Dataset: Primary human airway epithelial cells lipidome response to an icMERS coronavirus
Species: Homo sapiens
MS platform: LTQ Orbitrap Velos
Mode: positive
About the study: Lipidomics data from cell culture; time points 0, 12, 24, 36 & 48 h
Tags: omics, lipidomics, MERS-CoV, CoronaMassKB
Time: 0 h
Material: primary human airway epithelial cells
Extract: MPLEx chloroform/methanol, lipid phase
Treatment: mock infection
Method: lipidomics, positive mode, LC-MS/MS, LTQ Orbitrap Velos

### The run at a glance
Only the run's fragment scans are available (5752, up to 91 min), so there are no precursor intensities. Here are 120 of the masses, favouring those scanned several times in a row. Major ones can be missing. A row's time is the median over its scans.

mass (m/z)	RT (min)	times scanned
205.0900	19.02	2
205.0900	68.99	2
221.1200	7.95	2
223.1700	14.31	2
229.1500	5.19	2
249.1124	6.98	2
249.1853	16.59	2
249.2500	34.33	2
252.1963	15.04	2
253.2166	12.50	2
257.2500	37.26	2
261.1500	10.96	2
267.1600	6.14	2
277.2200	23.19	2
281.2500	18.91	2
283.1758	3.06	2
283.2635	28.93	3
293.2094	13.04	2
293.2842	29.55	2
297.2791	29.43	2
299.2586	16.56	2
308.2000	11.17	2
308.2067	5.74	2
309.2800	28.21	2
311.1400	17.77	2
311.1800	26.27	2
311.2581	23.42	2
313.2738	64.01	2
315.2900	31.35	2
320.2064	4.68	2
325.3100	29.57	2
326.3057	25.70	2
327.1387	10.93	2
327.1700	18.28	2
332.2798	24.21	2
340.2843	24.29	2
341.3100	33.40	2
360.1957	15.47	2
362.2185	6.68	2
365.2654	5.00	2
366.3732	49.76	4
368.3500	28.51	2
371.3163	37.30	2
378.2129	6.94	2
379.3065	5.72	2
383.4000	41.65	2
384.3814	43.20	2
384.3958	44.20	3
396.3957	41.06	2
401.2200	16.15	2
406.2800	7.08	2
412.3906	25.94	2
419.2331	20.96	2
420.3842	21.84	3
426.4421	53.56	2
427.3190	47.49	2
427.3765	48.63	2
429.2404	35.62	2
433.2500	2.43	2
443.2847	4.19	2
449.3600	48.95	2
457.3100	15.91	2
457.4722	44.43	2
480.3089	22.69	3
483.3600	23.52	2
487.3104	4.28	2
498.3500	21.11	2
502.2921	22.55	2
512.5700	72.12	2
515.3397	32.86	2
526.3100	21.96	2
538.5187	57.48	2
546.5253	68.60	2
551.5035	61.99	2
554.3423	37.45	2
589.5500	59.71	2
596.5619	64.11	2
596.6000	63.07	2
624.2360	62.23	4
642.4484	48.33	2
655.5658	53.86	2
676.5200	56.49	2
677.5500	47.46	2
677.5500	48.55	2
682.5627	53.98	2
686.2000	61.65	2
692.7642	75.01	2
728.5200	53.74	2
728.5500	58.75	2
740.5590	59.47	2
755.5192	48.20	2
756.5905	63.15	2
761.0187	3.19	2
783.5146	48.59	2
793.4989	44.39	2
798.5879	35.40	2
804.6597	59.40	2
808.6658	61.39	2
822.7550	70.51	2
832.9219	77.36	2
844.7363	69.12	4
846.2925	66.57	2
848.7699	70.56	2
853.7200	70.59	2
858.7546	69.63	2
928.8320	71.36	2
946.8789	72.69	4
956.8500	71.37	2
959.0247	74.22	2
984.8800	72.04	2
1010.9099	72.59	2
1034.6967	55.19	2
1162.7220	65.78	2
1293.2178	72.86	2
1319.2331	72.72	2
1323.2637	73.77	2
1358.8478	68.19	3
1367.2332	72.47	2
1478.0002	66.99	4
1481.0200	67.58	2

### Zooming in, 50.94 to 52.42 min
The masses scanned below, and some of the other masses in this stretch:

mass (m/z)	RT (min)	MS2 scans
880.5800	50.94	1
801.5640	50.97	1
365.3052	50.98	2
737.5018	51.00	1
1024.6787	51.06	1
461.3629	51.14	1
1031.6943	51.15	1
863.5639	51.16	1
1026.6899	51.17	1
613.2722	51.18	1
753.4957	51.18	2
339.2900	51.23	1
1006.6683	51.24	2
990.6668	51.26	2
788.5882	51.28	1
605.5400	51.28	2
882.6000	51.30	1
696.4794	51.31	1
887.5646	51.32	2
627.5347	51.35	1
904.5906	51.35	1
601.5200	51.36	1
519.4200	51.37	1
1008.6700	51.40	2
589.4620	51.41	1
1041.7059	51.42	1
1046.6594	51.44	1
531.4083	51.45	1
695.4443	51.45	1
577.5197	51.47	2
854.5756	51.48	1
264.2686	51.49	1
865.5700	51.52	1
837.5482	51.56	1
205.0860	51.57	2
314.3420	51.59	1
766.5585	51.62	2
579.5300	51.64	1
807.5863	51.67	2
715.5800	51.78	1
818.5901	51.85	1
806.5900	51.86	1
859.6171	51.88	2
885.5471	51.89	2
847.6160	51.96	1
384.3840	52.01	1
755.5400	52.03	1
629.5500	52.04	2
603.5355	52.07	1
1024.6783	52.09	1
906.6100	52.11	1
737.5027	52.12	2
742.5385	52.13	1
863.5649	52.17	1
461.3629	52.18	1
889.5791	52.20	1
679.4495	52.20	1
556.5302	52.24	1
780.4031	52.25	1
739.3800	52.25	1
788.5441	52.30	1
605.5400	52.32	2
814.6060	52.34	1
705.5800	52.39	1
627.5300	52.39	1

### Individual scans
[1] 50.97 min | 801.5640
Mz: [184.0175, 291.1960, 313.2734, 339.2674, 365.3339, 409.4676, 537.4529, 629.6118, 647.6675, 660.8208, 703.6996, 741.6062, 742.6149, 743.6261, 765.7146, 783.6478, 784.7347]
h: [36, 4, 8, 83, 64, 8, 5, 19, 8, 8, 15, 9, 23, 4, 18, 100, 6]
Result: Ion formula probably C44H82O10P+. A better scan would help confirm this. Some main peaks are unassigned, so the spectrum may be mixed.

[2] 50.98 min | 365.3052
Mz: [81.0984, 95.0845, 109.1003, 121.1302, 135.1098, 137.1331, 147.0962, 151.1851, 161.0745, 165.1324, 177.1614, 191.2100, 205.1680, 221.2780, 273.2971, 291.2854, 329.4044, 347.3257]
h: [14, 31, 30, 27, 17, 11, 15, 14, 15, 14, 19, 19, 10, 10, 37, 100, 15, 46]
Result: Ion formula probably C23H41O3+. Some main peaks are unassigned, so the spectrum may be mixed.

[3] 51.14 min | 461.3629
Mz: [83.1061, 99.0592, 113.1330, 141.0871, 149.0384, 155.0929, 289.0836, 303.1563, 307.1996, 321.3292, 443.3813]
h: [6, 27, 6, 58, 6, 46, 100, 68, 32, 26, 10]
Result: Small ions: 155.0929 C6H11N4O+, 113.1330 C8H17+.

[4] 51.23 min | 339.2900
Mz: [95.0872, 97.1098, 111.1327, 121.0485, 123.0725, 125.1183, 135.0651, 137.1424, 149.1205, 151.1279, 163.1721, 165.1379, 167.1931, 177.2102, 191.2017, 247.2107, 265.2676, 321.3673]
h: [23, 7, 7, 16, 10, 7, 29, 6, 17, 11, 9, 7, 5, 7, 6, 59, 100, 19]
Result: Ion formula probably C21H39O3+. A better scan would help confirm this. Some main peaks are unassigned, so the spectrum may be mixed.

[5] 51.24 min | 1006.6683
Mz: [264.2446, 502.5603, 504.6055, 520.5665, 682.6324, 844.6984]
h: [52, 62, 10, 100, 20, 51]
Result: Ion formula C52H96NO17+; adduct and structure open. A better scan would help confirm this. Some main peaks are unassigned, so the spectrum may be mixed.

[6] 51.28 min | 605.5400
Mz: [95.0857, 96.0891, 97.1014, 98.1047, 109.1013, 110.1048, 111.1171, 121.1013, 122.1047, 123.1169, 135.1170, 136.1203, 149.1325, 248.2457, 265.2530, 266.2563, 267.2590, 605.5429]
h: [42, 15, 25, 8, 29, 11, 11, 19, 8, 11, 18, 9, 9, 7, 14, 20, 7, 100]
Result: Small ions: 149.1325 C11H17+, 135.1170 C10H15+, 123.1169 C9H15+, 121.1013 C9H13+, 111.1171 C8H15+, 109.1013 C8H13+, 97.1014 C7H13+, 95.0857 C7H11+.

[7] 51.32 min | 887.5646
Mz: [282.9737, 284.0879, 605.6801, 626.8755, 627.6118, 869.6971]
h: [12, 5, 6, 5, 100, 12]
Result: Ion formula probably C47H84O13P+. Another ion of the same compound would help confirm this.
Peaks:
  627.6118: C43H79O2+

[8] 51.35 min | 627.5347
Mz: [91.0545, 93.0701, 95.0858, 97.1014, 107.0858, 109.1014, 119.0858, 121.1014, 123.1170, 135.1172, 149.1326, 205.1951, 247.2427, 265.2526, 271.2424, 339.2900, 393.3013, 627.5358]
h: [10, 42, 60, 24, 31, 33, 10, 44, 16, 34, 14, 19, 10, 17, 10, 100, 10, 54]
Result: C41H71O4+; most likely C41H72O5 as [M+H-H2O]+. No structure assigned.
Peaks:
  627.5358: C41H71O4+ (precursor)
  393.3013: C24H41O4+
  339.2900: C21H39O3+
  271.2424: C20H31+
  265.2526: C18H33O+
  247.2427: C18H31+
  205.1951: C15H25+
  149.1326: C11H17+
  135.1172: C10H15+
  123.1170: C9H15+
  121.1014: C9H13+
  119.0858: C9H11+
  109.1014: C8H13+
  107.0858: C8H11+
  97.1014: C7H13+
  95.0858: C7H11+
  93.0701: C7H9+
  91.0545: C7H7+

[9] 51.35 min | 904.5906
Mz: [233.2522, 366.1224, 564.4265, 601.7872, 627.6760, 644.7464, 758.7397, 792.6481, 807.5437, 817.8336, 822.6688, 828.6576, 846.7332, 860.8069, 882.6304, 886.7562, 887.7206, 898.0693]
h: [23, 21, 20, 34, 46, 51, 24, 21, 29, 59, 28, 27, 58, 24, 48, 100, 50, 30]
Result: Ion formula probably C47H87NO13P+. Some main peaks are unassigned, so the spectrum may be mixed.

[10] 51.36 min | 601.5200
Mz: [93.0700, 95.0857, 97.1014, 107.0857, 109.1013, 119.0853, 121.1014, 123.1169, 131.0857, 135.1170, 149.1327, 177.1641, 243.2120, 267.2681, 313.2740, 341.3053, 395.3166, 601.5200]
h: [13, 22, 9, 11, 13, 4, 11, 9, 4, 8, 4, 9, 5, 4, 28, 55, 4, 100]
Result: Ion formula probably C39H69O4+.
Peaks:
  601.5200: C39H69O4+ (precursor)
  395.3166: C24H43O4+
  341.3053: C21H41O3+
  313.2740: C19H37O3+
  267.2681: C18H35O+
  243.2120: C18H27+
  177.1641: C13H21+
  149.1327: C11H17+
  135.1170: C10H15+
  131.0857: C10H11+
  123.1169: C9H15+
  121.1014: C9H13+
  119.0853: C9H11+
  109.1013: C8H13+
  107.0857: C8H11+
  97.1014: C7H13+
  95.0857: C7H11+
  93.0700: C7H9+

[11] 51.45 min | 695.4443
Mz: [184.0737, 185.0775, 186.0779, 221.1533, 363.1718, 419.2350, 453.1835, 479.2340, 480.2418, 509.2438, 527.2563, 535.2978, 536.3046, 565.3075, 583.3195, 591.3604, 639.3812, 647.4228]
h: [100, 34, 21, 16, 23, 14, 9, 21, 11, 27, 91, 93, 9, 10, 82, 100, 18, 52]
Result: Losses from the precursor: C4H8 to 639.3812.

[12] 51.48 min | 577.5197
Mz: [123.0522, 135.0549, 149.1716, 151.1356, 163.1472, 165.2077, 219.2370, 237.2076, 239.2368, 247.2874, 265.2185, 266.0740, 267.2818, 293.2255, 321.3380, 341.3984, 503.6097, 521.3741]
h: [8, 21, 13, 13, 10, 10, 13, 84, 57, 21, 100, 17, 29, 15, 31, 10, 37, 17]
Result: Ion formula probably C37H69O4+.

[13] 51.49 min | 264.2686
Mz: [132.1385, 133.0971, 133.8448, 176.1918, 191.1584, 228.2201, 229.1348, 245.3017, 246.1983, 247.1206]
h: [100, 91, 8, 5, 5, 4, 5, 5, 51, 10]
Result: No confident match or formula.

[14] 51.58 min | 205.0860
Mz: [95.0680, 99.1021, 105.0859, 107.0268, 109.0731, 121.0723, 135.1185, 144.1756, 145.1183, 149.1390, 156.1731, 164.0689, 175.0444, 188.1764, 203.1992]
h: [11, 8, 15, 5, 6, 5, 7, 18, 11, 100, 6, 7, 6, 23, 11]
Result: No annotation.

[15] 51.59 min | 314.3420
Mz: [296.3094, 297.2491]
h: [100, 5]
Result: Ion formula probably C20H44NO+.

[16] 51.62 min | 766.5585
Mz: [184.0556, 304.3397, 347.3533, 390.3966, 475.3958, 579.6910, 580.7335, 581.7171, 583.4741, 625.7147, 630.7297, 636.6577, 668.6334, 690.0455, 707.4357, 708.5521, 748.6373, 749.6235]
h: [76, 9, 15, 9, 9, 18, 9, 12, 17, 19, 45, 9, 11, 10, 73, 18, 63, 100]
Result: Ion formula probably C40H81NO10P+. A better scan would help confirm this. Some main peaks are unassigned, so the spectrum may be mixed.

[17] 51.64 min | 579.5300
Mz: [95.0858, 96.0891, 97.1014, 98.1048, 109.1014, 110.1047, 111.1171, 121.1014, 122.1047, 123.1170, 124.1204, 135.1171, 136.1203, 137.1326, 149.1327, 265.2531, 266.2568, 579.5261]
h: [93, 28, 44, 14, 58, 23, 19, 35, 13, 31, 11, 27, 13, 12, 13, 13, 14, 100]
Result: Small ions: 149.1327 C11H17+, 137.1326 C10H17+, 135.1171 C10H15+, 123.1170 C9H15+, 121.1014 C9H13+, 111.1171 C8H15+, 109.1014 C8H13+, 97.1014 C7H13+, 95.0858 C7H11+.

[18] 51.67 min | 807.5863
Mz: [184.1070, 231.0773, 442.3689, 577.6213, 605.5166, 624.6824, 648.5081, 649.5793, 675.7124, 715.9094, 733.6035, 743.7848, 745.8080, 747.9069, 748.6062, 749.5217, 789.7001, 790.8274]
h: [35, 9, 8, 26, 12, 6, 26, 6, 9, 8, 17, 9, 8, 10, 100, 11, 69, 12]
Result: Ion formula probably C42H84N2O10P+. A better scan would help confirm this.

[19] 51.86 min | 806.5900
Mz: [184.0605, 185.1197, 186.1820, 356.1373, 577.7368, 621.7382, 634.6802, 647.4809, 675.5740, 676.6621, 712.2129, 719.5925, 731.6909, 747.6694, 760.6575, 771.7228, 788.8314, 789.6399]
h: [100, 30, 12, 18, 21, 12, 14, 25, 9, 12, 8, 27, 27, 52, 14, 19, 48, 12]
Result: Ion formula C43H85NO10P+; adduct and structure open. A better scan would help confirm this. Some main peaks are unassigned, so the spectrum may be mixed.

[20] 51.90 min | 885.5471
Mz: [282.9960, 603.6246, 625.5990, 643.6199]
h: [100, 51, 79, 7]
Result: Ion formula C45H83NaO13P+; adduct and structure open. A better scan would help confirm this.

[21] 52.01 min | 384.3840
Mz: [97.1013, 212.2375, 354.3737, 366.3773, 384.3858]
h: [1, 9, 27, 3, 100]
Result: C24H50NO2+; most likely C24H49NO2 as [M+H]+. No structure assigned.
Peaks:
  384.3858: C24H50NO2+ (precursor)
  354.3737: C23H48NO+ (loss of CH2O)
  212.2375: C14H30N+
  97.1013: C7H13+

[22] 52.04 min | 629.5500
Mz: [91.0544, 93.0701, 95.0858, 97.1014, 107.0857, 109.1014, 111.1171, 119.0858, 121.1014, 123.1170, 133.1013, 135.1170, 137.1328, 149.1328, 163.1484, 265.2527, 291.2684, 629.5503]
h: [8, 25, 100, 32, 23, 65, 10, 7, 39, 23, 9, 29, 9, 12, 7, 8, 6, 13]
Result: Ion formula probably C41H73O4+.
Peaks:
  629.5503: C41H73O4+ (precursor)
  291.2684: C20H35O+
  265.2527: C18H33O+
  163.1484: C12H19+
  149.1328: C11H17+
  137.1328: C10H17+
  135.1170: C10H15+
  133.1013: C10H13+
  123.1170: C9H15+
  121.1014: C9H13+
  119.0858: C9H11+
  111.1171: C8H15+
  109.1014: C8H13+
  107.0857: C8H11+
  97.1014: C7H13+
  95.0858: C7H11+
  93.0701: C7H9+
  91.0544: C7H7+

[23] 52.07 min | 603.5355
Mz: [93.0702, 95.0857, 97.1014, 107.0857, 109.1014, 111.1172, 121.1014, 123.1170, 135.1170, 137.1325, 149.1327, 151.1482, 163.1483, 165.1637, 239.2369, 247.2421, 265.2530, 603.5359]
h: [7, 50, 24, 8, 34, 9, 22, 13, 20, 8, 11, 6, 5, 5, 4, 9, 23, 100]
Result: C39H71O4+; most likely C39H72O5 as [M+H-H2O]+. No structure assigned.
Peaks:
  603.5359: C39H71O4+ (precursor)
  265.2530: C18H33O+
  247.2421: C18H31+
  239.2369: C16H31O+
  165.1637: C12H21+
  163.1483: C12H19+
  151.1482: C11H19+
  149.1327: C11H17+
  137.1325: C10H17+
  135.1170: C10H15+
  123.1170: C9H15+
  121.1014: C9H13+
  111.1172: C8H15+
  109.1014: C8H13+
  107.0857: C8H11+
  97.1014: C7H13+
  95.0857: C7H11+
  93.0702: C7H9+

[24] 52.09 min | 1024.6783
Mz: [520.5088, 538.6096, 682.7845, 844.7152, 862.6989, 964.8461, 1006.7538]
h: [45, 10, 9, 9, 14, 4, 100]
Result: Ion formula probably C52H98NO18+. Some main peaks are unassigned, so the spectrum may be mixed.

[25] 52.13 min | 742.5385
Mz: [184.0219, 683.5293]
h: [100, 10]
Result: Formula candidates: C41H77NO8P+ 0.34.

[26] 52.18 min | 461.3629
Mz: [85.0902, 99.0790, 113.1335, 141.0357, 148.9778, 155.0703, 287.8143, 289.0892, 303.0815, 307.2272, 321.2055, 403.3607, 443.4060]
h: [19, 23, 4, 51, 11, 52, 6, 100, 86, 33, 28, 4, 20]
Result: Ion formula probably C29H49O4+. Some main peaks are unassigned, so the spectrum may be mixed.

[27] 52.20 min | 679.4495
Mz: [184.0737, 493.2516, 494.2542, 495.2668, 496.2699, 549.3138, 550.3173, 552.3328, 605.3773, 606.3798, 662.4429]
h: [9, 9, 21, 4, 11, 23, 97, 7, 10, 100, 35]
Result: No annotation.

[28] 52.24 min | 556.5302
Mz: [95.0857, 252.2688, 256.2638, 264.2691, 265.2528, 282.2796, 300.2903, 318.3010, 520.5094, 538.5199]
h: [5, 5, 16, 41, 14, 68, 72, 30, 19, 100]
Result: C34H70NO4+; most likely C34H69NO4 as [M+H]+. No structure assigned.
Peaks:
  538.5199: C34H68NO3+ (loss of H2O)
  520.5094: C34H66NO2+ (loss of 2 H2O)
  318.3010: C18H40NO3+
  300.2903: C18H38NO2+
  282.2796: C18H36NO+
  265.2528: C18H33O+
  264.2691: C18H34N+
  256.2638: C16H34NO+
  252.2688: C17H34N+
  95.0857: C7H11+

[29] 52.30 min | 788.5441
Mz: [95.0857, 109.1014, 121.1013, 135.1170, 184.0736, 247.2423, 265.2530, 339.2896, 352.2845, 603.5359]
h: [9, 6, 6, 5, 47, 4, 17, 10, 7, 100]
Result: Fragments are those of a phosphatidylserine. Mass fits PS 36:2, C42H78NO10P, as [M+H]+.
Peaks:
  603.5359: C39H71O4+
  352.2845: C21H38NO3+
  339.2896: C21H39O3+
  265.2530: C18H33O+
  247.2423: C18H31+
  135.1170: C10H15+
  121.1013: C9H13+
  109.1014: C8H13+
  95.0857: C7H11+

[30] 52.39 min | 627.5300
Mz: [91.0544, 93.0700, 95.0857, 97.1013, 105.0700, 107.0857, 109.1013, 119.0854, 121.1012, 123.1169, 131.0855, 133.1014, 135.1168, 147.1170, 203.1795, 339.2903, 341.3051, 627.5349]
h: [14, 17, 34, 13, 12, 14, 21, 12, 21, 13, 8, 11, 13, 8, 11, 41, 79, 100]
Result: C41H71O4+; most likely C41H72O5 as [M+H-H2O]+. No structure assigned. Class: Glycerolipids.
Peaks:
  627.5349: C41H71O4+ (precursor)
  341.3051: C21H41O3+
  339.2903: C21H39O3+
  203.1795: C15H23+
  147.1170: C11H15+
  135.1168: C10H15+
  133.1014: C10H13+
  131.0855: C10H11+
  123.1169: C9H15+
  121.1012: C9H13+
  119.0854: C9H11+
  109.1013: C8H13+
  107.0857: C8H11+
  105.0700: C8H9+
  97.1013: C7H13+
  95.0857: C7H11+
  93.0700: C7H9+
  91.0544: C7H7+

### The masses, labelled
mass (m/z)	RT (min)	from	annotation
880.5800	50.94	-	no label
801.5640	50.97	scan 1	tentatively C44H82O10P+ (the spectrum may be mixed)
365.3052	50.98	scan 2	tentatively C23H41O3+ (the spectrum may be mixed)
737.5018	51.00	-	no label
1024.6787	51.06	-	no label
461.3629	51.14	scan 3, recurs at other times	no label (perhaps background, or a peak's tail)
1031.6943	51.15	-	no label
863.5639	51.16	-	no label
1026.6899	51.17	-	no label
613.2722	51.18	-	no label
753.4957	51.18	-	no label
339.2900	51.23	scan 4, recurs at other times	tentatively C21H39O3+ (the spectrum may be mixed) (perhaps background, or a peak's tail)
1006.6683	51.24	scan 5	probably C52H96NO17+ (the spectrum may be mixed)
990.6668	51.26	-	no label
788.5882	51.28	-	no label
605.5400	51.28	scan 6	no label
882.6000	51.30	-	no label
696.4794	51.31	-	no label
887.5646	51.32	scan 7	tentatively C47H84O13P+
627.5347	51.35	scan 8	probably C41H72O5 [M+H-H2O]+
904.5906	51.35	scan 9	tentatively C47H87NO13P+ (the spectrum may be mixed)
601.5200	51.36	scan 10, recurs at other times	tentatively C39H69O4+ (perhaps background, or a peak's tail)
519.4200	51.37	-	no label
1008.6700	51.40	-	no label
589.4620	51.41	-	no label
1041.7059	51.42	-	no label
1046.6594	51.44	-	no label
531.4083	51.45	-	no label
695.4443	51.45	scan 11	no label
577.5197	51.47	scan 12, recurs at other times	tentatively C37H69O4+ (perhaps background, or a peak's tail)
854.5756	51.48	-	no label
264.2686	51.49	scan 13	no label
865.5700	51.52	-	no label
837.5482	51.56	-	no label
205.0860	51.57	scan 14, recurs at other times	no label (perhaps background, or a peak's tail)
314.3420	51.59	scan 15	tentatively C20H44NO+
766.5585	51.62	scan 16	tentatively C40H81NO10P+ (the spectrum may be mixed)
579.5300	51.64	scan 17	no label
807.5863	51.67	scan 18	tentatively C42H84N2O10P+
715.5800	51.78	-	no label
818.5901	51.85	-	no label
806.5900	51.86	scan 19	probably C43H85NO10P+ (the spectrum may be mixed)
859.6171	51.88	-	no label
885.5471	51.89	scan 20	probably C45H83NaO13P+
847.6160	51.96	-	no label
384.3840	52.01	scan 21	probably C24H49NO2 [M+H]+
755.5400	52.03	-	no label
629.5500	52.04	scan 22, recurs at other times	tentatively C41H73O4+ (perhaps background, or a peak's tail)
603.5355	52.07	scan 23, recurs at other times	probably C39H72O5 [M+H-H2O]+ (perhaps background, or a peak's tail)
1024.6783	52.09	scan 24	tentatively C52H98NO18+ (the spectrum may be mixed)
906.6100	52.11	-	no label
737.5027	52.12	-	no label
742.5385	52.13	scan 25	no label
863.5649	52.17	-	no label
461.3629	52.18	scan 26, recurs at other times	tentatively C29H49O4+ (the spectrum may be mixed) (perhaps background, or a peak's tail)
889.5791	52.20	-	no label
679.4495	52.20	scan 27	no label
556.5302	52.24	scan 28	probably C34H69NO4 [M+H]+
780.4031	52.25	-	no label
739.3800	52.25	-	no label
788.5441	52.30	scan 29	PS 36:2, C42H78NO10P [M+H]+
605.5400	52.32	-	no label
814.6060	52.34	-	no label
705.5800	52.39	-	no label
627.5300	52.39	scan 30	probably C41H72O5 [M+H-H2O]+